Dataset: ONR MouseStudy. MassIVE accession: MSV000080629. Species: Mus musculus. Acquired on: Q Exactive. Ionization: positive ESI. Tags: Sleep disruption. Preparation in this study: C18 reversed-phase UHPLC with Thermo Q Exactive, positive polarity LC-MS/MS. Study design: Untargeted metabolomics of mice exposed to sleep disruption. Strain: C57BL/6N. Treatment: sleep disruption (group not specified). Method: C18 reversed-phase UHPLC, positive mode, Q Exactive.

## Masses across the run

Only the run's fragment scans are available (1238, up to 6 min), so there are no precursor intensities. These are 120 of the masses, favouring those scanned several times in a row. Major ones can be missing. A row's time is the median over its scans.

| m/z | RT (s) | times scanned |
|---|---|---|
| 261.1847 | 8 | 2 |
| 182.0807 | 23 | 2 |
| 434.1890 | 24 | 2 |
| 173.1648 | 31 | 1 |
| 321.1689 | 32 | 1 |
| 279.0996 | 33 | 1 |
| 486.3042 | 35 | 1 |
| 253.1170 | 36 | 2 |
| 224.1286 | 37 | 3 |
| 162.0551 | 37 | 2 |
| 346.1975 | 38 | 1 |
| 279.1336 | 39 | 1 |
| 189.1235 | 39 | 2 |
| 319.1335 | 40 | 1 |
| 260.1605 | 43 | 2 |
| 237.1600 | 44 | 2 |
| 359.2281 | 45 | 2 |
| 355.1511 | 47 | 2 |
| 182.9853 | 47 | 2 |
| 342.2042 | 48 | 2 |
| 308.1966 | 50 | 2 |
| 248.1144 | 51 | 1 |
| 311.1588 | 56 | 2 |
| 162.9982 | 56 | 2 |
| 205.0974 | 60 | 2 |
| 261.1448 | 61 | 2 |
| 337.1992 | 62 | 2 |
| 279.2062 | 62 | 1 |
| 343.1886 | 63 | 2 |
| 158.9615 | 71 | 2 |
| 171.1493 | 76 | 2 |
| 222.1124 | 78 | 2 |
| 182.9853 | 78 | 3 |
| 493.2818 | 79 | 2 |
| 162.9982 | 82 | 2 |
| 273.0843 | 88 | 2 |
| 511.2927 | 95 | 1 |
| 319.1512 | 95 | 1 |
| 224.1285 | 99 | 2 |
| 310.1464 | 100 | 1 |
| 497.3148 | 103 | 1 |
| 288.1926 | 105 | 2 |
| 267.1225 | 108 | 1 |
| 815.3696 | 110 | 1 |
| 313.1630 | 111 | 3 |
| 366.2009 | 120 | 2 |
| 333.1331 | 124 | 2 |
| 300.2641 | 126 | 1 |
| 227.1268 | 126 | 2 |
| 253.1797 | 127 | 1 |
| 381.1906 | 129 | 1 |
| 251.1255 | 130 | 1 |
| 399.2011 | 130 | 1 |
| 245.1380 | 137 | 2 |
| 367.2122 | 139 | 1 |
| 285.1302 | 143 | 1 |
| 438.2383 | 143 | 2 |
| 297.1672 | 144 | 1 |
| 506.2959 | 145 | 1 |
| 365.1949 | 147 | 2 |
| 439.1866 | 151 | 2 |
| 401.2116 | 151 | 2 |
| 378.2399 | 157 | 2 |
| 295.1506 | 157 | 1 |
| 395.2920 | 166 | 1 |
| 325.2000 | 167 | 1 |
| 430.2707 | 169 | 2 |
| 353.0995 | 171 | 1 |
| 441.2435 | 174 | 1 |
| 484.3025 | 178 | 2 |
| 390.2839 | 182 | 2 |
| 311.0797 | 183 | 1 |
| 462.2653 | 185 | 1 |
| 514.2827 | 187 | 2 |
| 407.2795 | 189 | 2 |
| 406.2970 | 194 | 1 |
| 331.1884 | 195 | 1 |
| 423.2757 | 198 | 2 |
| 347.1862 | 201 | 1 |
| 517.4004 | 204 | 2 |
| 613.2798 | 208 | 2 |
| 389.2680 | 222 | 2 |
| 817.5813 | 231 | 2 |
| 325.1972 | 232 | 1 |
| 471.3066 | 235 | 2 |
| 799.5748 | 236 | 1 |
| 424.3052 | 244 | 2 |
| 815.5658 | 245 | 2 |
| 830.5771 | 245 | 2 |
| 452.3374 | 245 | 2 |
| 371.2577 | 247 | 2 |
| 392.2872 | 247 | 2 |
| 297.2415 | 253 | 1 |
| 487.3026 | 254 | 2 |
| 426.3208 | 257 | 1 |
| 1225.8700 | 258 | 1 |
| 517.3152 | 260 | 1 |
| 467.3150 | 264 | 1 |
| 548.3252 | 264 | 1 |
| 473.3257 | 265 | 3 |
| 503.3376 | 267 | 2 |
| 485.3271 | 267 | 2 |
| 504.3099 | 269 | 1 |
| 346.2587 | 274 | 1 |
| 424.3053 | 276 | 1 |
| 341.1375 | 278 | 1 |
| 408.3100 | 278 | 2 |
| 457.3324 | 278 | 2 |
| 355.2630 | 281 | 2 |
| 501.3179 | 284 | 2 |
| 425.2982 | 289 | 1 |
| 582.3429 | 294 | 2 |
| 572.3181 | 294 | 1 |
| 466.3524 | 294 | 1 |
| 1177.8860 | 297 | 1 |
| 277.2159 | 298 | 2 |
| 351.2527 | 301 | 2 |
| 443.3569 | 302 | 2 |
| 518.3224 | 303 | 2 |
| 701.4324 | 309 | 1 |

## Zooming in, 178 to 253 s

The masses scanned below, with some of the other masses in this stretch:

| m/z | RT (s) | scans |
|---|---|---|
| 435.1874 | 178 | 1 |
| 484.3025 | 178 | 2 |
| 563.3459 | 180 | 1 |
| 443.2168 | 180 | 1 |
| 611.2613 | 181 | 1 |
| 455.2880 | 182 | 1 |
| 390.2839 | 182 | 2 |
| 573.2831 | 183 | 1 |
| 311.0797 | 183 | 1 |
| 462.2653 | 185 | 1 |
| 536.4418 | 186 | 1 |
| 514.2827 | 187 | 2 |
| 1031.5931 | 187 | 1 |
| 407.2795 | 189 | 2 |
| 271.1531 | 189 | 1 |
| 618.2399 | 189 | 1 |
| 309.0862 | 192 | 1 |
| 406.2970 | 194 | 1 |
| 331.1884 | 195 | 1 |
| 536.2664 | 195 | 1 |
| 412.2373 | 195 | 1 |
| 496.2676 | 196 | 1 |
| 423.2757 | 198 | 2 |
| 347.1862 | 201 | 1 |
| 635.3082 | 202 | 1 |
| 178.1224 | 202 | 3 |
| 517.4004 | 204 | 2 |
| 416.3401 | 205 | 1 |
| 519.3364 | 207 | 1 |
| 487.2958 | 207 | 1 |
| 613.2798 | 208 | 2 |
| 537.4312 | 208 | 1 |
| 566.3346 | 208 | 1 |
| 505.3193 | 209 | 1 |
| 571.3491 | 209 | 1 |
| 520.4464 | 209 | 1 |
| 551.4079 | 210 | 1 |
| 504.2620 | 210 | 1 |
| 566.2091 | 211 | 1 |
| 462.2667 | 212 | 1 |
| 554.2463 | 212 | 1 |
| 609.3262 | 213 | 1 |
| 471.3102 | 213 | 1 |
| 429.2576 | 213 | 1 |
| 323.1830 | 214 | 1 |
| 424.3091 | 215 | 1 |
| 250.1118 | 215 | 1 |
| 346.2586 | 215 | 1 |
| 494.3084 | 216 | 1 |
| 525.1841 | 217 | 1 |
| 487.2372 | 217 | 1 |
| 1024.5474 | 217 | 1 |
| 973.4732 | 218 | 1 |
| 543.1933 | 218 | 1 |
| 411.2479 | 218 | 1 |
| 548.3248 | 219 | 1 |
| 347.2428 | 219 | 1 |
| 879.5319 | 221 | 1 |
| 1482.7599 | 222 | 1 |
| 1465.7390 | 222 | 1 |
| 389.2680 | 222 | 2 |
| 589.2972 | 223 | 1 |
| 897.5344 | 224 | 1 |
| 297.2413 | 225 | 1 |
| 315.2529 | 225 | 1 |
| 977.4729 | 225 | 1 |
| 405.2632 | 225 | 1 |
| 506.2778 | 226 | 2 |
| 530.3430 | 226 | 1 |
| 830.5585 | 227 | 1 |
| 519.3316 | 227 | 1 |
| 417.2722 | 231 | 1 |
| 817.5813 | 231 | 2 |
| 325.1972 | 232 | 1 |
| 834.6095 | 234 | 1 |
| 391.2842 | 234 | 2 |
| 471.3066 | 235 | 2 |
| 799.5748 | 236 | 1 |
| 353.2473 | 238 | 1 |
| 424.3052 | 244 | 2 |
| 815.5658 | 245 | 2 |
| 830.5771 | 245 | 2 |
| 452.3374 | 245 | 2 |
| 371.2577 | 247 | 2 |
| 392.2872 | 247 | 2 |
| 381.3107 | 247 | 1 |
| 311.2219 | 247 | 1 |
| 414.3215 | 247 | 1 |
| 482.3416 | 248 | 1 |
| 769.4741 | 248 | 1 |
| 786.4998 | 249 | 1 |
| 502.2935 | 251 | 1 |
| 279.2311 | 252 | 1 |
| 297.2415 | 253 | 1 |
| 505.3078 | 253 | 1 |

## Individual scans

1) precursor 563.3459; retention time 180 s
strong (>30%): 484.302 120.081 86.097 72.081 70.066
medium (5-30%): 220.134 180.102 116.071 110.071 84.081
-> Small ions: 120.081 C8H10N+, 116.071 C5H10NO2+, 86.097 C5H12N+, 84.081 C5H10N+, 72.081 C4H10N+, 70.066 C4H8N+.

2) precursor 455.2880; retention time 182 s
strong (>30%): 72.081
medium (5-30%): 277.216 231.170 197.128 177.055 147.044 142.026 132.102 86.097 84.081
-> Small ions: 86.097 C5H12N+, 84.081 C5H10N+, 72.081 C4H10N+.

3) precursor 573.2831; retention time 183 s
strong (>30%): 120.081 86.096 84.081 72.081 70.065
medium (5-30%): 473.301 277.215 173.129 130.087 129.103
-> Small ions: 130.087 C6H12NO2+, 129.103 C6H13N2O+, 120.081 C8H10N+, 86.096 C5H12N+, 84.081 C5H10N+, 72.081 C4H10N+, 70.065 C4H8N+.

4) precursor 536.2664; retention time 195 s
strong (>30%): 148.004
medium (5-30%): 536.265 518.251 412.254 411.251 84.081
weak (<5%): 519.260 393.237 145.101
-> Tentatively CC(CCC(=O)NCCS(=O)(=O)O)C1CCC2C3C(O)CC4CC(O)CCC4(C)C3CC(=O)C12C or a related isomer (C26H43NO7S, [M+Na]+). Estimated probability 0.61. Likely class: Steroids and steroid derivatives.
Peak assignments:
84.081: C5H10N+
145.101: C11H13+
148.004: C2H7NNaO3S+
411.251: C24H36NaO4+
536.265: C26H43NNaO7S+ precursor

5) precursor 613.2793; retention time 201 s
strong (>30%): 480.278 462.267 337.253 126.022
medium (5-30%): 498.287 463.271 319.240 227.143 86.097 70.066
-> Tentatively 3-Sulfocholyltaurine, CC(CCC(=O)NCCS(=O)(=O)O)C1CCC2C3C(O)CC4CC(OS(=O)(=O)O)CCC4(C)C3CC(O)C12C or a related isomer (C26H45NO10S2, [M+NH4]+). Estimated probability 0.52. Likely class: Steroids and steroid derivatives.
Possible structures for C26H45NO10S2 [M+NH4]+ (probability):
3-Sulfocholyltaurine, CC(CCC(=O)NCCS(=O)(=O)O)C1CCC2C3C(O)CC4CC(OS(=O)(=O)O)CCC4(C)C3CC(O)C12C, p=28%
CC(CCC(=O)NCCS(=O)(=O)O)C1CCC2C3C(OS(=O)(=O)O)CC4CC(O)CCC4(C)C3CC(O)C12C, p=14%
CC(CCC(=O)NCCS(=O)(=O)O)C1CCC2C3C(O)CC4CC(O)CCC4(C)C3CC(OS(=O)(=O)O)C12C (in silico), p=3%
not listed, p=55%
Peak assignments:
70.066: C4H8N+
86.097: C5H12N+
126.022: C2H8NO3S+
227.143: C16H19O+
462.267: C22H40NO9+
480.278: C22H42NO10+

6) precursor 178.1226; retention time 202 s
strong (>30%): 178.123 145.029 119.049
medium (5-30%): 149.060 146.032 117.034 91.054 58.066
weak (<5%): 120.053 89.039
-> C11H16NO+; most likely C11H16NO as [M]+. No structure assigned.

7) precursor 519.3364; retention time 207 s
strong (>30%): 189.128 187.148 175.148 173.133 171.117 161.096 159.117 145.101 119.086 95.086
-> Small ions: 173.133 C13H17+, 171.117 C13H15+, 159.117 C12H15+, 145.101 C11H13+, 119.086 C9H11+, 95.086 C7H11+.

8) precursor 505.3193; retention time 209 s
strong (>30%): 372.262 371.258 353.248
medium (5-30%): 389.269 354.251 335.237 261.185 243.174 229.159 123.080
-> Not annotated.

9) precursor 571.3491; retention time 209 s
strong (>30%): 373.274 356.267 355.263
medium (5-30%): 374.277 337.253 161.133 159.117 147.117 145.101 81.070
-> C30H51O10+; most likely C30H50O10 as [M+H]+. No structure assigned. Much of the strong signal is not assigned to this ion.

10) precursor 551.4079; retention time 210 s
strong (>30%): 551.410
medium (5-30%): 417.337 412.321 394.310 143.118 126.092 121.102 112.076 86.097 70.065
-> Small ions: 112.076 C6H10NO+, 86.097 C5H12N+, 70.065 C4H8N+.

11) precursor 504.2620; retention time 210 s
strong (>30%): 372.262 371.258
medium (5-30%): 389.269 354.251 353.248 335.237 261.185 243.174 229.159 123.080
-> Ion formula C24H42NO8S+; adduct and structure open.

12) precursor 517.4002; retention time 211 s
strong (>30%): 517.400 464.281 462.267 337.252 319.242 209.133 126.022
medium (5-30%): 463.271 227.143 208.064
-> No confident match or formula.

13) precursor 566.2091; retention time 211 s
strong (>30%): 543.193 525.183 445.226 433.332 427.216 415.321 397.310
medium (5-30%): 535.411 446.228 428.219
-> No confident match or formula.

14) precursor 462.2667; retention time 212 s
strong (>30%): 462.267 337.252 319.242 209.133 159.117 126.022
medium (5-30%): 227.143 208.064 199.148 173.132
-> Tentative formulas, best first: C26H40NO4S+ 0.66. The first would be C26H39NO4S as [M+H]+. If C26H40NO4S+: assigned product ions: 337.252 C24H33O+, 319.242 C24H31+, 227.143 C16H19O+, 209.133 C16H17+, 208.064 C7H14NO4S+, 199.148 C15H19+, 173.132 C13H17+, 159.117 C12H15+, 126.022 C2H8NO3S+.

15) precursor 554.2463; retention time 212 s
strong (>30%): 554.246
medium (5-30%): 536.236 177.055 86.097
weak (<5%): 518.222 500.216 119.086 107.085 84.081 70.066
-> Losses from the precursor: H2O to 536.236, 3 H2O to 500.216. Tentative formulas, best first: C34H37NO4P+ 0.87. If C34H37NO4P+: assigned product ions: 536.236 C34H35NO3P+, 119.086 C9H11+, 107.085 C8H11+, 86.097 C5H12N+, 84.081 C5H10N+, 70.066 C4H8N+.

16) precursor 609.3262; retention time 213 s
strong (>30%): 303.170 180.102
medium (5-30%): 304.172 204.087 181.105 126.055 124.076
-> Best ion formula, uncertain: C33H45N4O7+. Estimated probability 0.87. Likely class: Tetrapyrroles and derivatives.
Peak assignments:
124.076: C7H10NO+
126.055: C6H8NO2+
180.102: C10H14NO2+
204.087: C8H14NO5+
303.170: C17H23N2O3+

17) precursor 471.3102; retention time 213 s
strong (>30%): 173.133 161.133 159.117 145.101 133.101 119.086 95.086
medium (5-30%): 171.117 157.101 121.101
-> C29H43O5+; most likely C29H42O5 as [M+H]+. No structure assigned. Estimated probability 0.86.
Peak assignments:
95.086: C7H11+
119.086: C9H11+
133.101: C10H13+
145.101: C11H13+
157.101: C12H13+
159.117: C12H15+
161.133: C12H17+
171.117: C13H15+
173.133: C13H17+

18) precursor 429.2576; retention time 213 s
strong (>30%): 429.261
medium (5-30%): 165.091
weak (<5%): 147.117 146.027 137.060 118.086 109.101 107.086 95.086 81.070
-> Best ion formula, uncertain: C24H38NaO5+. This scan alone may not settle the call. Estimated probability 0.73.
Peak assignments:
81.070: C6H9+
95.086: C7H11+
107.086: C8H11+
109.101: C8H13+
137.060: C8H9O2+
147.117: C11H15+
165.091: C10H13O2+
429.261: C24H38NaO5+ precursor

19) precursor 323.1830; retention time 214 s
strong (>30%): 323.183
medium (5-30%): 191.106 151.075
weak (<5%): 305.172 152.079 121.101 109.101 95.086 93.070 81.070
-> Losses from the precursor: H2O to 305.172. Tentative formulas, best first: C18H27O5+ 0.58; C13H27N2O7+ 0.09. If C18H27O5+: assigned ions: 191.106 C12H15O2+, 151.075 C9H11O2+, 109.101 C8H13+, 95.086 C7H11+, 93.070 C7H9+, 81.070 C6H9+.

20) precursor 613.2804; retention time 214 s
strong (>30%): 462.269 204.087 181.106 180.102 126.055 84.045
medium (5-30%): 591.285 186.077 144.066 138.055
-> Tentatively 3-Sulfocholyltaurine, CC(CCC(=O)NCCS(=O)(=O)O)C1CCC2C3C(O)CC4CC(OS(=O)(=O)O)CCC4(C)C3CC(O)C12C or a related isomer (C26H45NO10S2, [M+NH4]+). Estimated probability 0.52. Likely class: Steroids and steroid derivatives. This scan alone may not settle the call.
Possible structures for C26H45NO10S2 [M+NH4]+ (probability):
3-Sulfocholyltaurine, CC(CCC(=O)NCCS(=O)(=O)O)C1CCC2C3C(O)CC4CC(OS(=O)(=O)O)CCC4(C)C3CC(O)C12C, p=25%
CC(CCC(=O)NCCS(=O)(=O)O)C1CCC2C3C(OS(=O)(=O)O)CC4CC(O)CCC4(C)C3CC(O)C12C, p=12%
CC(CCC(=O)NCCS(=O)(=O)O)C1CCC2C3C(O)CC4CC(O)CCC4(C)C3CC(OS(=O)(=O)O)C12C (in silico), p=3%
not listed, p=60%
Peak assignments:
84.045: C4H6NO+
126.055: C6H8NO2+
138.055: C7H8NO2+
144.066: C6H10NO3+
180.102: C10H14NO2+
181.106: C11H17S+
186.077: C8H12NO4+

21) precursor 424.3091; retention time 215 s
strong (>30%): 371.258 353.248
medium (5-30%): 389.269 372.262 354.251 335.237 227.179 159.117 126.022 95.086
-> Small ions: 159.117 C12H15+, 95.086 C7H11+.

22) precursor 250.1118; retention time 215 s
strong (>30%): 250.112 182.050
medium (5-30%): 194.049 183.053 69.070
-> [M+H]+ of C11H15N5S; best candidate, uncertain: N-(3-methylbut-2-enyl)-2-methylsulfanyl-7H-purin-6-amine, CSc1nc(NCC=C(C)C)c2[nH]cnc2n1. Estimated probability 0.62.
Possible structures for C11H15N5S [M+H]+ (probability):
N-(3-methylbut-2-enyl)-2-methylsulfanyl-7H-purin-6-amine, CSc1nc(NCC=C(C)C)c2[nH]cnc2n1, p=62%
not listed, p=38%
Peak assignments:
69.070: C5H9+
182.050: C6H8N5S+
194.049: C7H8N5S+
250.112: C11H16N5S+ precursor

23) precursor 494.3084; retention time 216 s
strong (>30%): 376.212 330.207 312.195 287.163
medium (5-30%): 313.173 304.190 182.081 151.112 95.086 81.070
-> C27H44NO7+; most likely C27H43NO7 as [M+H]+. No structure assigned. This scan alone may not settle the call. Estimated probability 0.78.
Peak assignments:
81.070: C6H9+
95.086: C7H11+
151.112: C10H15O+
182.081: C9H12NO3+
287.163: C18H23O3+
304.190: C18H26NO3+
312.195: C17H28O5+•
330.207: C20H28NO3+
376.212: C21H30NO5+

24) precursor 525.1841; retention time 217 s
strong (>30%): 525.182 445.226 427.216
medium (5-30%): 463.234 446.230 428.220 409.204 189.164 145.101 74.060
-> Losses from the precursor: SO3 to 445.226. Small ions: 145.101 C11H13+, 74.060 C3H8NO+.

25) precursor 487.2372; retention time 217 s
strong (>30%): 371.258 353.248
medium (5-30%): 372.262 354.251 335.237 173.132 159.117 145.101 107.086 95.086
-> C24H39O8S+; most likely C24H38O8S as [M+H]+. No structure assigned.

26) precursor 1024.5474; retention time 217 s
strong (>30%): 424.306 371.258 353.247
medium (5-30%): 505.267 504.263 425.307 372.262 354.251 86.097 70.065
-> Small ions: 86.097 C5H12N+, 70.065 C4H8N+.

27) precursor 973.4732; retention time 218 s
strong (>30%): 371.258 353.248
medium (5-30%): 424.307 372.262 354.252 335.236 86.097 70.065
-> Appears at about the same time as scan 25, and together they fit one molecule, C24H38O8S, as [M+H]+ there and [2M+H]+ here. From this scan alone: Small ions: 86.097 C5H12N+, 70.065 C4H8N+.

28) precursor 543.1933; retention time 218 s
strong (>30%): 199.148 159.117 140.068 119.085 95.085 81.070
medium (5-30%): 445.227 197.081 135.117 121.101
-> Small ions: 159.117 C12H15+, 135.117 C10H15+, 119.085 C9H11+, 95.085 C7H11+, 81.070 C6H9+.

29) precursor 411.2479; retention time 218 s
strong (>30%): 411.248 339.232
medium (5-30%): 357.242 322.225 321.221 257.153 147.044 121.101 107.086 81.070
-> Small ions: 107.086 C8H11+, 81.070 C6H9+.

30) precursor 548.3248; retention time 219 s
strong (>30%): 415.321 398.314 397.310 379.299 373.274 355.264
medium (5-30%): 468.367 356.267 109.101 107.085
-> Best ion formula, uncertain: C27H50NO8S+. Estimated probability 0.64.
Peak assignments:
107.085: C8H11+
109.101: C8H13+
355.264: C24H35O2+
373.274: C24H37O3+
468.367: C27H50NO5+

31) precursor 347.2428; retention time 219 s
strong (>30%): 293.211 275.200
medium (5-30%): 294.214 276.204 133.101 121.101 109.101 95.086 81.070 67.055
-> C18H35O6+; most likely C18H34O6 as [M+H]+. No structure assigned. Estimated probability 1.00. Likely class: Fatty Acyls.
Peak assignments:
67.055: C5H7+
81.070: C6H9+
95.086: C7H11+
109.101: C8H13+
133.101: C10H13+
275.200: C18H27O2+
293.211: C18H29O3+

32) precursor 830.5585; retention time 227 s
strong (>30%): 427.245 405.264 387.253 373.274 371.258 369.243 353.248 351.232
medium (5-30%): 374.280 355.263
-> Unknown.

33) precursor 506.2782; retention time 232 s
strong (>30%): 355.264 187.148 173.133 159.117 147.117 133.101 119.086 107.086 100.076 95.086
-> Best ion formula, uncertain: C24H44NO8S+. Estimated probability 0.53.
Peak assignments:
95.086: C7H11+
107.086: C8H11+
119.086: C9H11+
133.101: C10H13+
147.117: C11H15+
159.117: C12H15+
173.133: C13H17+
187.148: C14H19+

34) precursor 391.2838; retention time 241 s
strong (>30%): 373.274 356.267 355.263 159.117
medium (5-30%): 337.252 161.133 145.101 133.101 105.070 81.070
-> [M+H-H2O]+ of C24H40O5; probably cholic acid, CC(CCC(=O)O)C1CCC2C3C(O)CC4CC(O)CCC4(C)C3CC(O)C12C or a near isomer. Estimated probability 0.74. Likely class: Steroids and steroid derivatives.
Possible structures (probability):
cholic acid, CC(CCC(=O)O)C1CCC2C3C(O)CC4CC(O)CCC4(C)C3CC(O)C12C as [M+H-H2O]+, p=35%
CC(CCC(=O)O)C1CCC2C3CCC4CC(O)CCC4(C)C34OC4CC12C as [M+H]+, p=4%
3beta-Hydroxy-11-oxo-5beta-cholan-24-oic Acid, CC(CCC(=O)O)C1CCC2C3CCC4CC(O)CCC4(C)C3C(=O)CC12C as [M+H]+, p=4%
CC(CCC(=O)O)C1CCC2C3C(O)CC4CC(O)CCC4(C)C3C(O)CC12C as [M+H-H2O]+, p=4%
3alpha,12alpha,15alpha-Trihydroxy-5beta-cholan-24-oic Acid, CC(CCC(=O)O)C1CC(O)C2C3CCC4CC(O)CCC4(C)C3CC(O)C12C as [M+H-H2O]+, p=4%
not listed, p=49%
Peak assignments:
81.070: C6H9+
105.070: C8H9+
133.101: C10H13+
145.101: C11H13+
159.117: C12H15+
161.133: C12H17+
337.252: C24H33O+
355.263: C24H35O2+
373.274: C24H37O3+

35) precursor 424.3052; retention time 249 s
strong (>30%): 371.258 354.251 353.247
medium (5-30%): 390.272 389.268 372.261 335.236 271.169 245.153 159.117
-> [M+NH4]+ of C24H38O5; probably 3-Dehydrocholic acid, CC(CCC(=O)O)C1CCC2C3C(O)CC4CC(=O)CCC4(C)C3CC(O)C12C or a near isomer. Estimated probability 0.86. Likely class: Steroids and steroid derivatives.
Possible structures for C24H38O5 [M+NH4]+ (probability):
3-Dehydrocholic acid, CC(CCC(=O)O)C1CCC2C3C(O)CC4CC(=O)CCC4(C)C3CC(O)C12C, p=38%
not listed, p=62%
Peak assignments:
159.117: C12H15+
335.236: C24H31O+
353.247: C24H33O2+
371.258: C24H35O3+
389.268: C24H37O4+

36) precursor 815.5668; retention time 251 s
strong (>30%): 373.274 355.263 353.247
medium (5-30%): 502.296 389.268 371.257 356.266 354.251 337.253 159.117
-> Small ions: 159.117 C12H15+.

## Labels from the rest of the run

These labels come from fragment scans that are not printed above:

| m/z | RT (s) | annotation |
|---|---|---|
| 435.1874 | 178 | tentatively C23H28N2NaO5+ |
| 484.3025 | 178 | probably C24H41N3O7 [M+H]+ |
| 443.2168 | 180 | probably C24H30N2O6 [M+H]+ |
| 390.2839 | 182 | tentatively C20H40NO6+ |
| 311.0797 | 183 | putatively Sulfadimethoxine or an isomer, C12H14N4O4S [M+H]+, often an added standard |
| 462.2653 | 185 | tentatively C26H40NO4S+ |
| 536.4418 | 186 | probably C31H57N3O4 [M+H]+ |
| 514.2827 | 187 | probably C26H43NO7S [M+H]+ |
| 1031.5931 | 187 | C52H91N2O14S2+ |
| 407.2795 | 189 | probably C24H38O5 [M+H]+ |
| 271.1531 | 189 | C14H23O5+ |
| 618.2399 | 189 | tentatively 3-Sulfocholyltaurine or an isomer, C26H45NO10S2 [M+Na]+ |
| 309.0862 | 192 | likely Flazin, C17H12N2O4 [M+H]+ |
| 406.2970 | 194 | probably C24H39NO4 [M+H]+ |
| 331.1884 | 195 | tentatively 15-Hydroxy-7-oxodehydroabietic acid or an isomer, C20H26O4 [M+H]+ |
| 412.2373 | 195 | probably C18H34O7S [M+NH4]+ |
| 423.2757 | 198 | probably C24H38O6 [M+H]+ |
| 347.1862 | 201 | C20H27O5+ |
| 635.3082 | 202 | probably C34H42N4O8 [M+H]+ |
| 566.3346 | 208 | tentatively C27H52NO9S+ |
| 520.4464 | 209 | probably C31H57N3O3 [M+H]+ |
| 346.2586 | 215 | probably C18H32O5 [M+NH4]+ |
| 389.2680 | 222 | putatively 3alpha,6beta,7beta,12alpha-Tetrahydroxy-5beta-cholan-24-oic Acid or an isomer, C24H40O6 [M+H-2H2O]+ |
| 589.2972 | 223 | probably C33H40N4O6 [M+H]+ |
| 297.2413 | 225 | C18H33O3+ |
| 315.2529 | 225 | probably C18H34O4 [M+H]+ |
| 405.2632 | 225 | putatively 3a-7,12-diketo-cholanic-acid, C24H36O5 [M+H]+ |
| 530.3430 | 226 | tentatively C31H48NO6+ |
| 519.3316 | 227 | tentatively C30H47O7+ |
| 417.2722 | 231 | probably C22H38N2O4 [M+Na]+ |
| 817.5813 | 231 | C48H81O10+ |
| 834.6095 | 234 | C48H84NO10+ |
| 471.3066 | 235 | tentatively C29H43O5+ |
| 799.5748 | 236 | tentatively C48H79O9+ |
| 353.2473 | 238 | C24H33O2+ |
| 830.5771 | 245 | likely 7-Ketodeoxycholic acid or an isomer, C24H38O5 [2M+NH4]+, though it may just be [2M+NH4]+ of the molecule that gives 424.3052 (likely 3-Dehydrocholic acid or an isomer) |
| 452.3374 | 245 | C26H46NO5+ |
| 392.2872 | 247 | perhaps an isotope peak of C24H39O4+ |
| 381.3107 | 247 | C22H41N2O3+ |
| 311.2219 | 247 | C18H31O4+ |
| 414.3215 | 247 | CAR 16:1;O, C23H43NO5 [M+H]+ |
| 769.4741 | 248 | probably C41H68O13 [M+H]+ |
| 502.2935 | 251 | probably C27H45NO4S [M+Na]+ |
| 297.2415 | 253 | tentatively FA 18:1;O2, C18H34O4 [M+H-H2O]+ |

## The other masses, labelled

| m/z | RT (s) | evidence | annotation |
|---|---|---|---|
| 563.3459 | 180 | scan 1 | not assigned |
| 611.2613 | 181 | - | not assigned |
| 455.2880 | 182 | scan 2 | not assigned |
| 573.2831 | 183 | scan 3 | not assigned |
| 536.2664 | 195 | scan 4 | tentatively CC(CCC(=O)NCCS(=O)(=O)O)C1CCC2C3C(O)CC4CC(O)CCC4(C)C3CC(=O)C12C or an isomer, C26H43NO7S [M+Na]+ |
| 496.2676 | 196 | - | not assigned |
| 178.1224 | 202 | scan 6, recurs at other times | probably C11H16NO [M]+ (perhaps background, or a peak's tail) |
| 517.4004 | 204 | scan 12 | not assigned |
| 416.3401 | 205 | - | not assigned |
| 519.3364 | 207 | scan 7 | not assigned |
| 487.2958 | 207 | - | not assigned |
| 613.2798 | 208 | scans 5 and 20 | tentatively 3-Sulfocholyltaurine or an isomer, C26H45NO10S2 [M+NH4]+ |
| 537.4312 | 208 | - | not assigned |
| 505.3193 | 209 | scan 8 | not assigned |
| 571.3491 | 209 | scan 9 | probably C30H50O10 [M+H]+ (the spectrum may be mixed) |
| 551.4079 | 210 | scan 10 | not assigned |
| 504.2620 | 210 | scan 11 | probably C24H42NO8S+ |
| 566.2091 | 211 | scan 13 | not assigned |
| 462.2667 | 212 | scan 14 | not assigned |
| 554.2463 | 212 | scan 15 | not assigned |
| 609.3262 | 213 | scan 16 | tentatively C33H45N4O7+ |
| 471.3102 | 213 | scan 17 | probably C29H42O5 [M+H]+ |
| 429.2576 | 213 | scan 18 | tentatively C24H38NaO5+ |
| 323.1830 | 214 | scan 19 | not assigned |
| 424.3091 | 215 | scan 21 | not assigned |
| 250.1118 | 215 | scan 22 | tentatively N-(3-methylbut-2-enyl)-2-methylsulfanyl-7H-purin-6-amine, C11H15N5S [M+H]+ |
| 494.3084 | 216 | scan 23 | probably C27H43NO7 [M+H]+ |
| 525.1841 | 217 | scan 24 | not assigned |
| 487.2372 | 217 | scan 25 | probably C24H38O8S [M+H]+ |
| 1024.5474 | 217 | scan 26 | not assigned |
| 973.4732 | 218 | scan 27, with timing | probably [2M+H]+ of the molecule that gives 487.2372 (C24H38O8S) |
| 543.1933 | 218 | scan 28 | not assigned |
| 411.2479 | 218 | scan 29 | not assigned |
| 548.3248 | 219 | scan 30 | tentatively C27H50NO8S+ |
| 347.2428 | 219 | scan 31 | probably C18H34O6 [M+H]+ |
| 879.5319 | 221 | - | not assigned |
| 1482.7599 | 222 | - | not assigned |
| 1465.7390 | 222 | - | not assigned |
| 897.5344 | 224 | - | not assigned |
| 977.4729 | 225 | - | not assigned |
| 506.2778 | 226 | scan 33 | tentatively C24H44NO8S+ |
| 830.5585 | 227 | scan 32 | not assigned |
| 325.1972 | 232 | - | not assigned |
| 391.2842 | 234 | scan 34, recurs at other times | likely cholic acid or an isomer, C24H40O5 [M+H-H2O]+ (perhaps background, or a peak's tail) |
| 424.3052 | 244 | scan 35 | likely 3-Dehydrocholic acid or an isomer, C24H38O5 [M+NH4]+ |
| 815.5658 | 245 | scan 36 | not assigned |
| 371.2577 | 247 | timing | probably [M+H-2H2O]+ of the molecule that gives 424.3052 (likely 3-Dehydrocholic acid or an isomer) |
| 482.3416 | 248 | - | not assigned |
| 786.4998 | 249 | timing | probably [M+NH4]+ of the molecule that gives 769.4741 (C41H68O13) |
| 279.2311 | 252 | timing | probably [M+H-2H2O]+ of the molecule that gives 297.2415 (tentatively FA 18:1;O2) |
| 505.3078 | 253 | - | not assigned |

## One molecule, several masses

- At 217 s, 2 masses probably come from one molecule, C24H38O8S: 487.2372 [M+H]+ and 973.4732 [2M+H]+.
- At 244 s, 2 masses probably come from one molecule, likely 3-Dehydrocholic acid or an isomer (C24H38O5): 424.3052 [M+NH4]+ and 371.2577 [M+H-2H2O]+.
- At 248 s, 2 masses probably come from one molecule, C41H68O13: 769.4741 [M+H]+ and 786.4998 [M+NH4]+.
- At 253 s, 2 masses probably come from one molecule, tentatively FA 18:1;O2 (C18H34O4): 297.2415 [M+H-H2O]+ and 279.2311 [M+H-2H2O]+.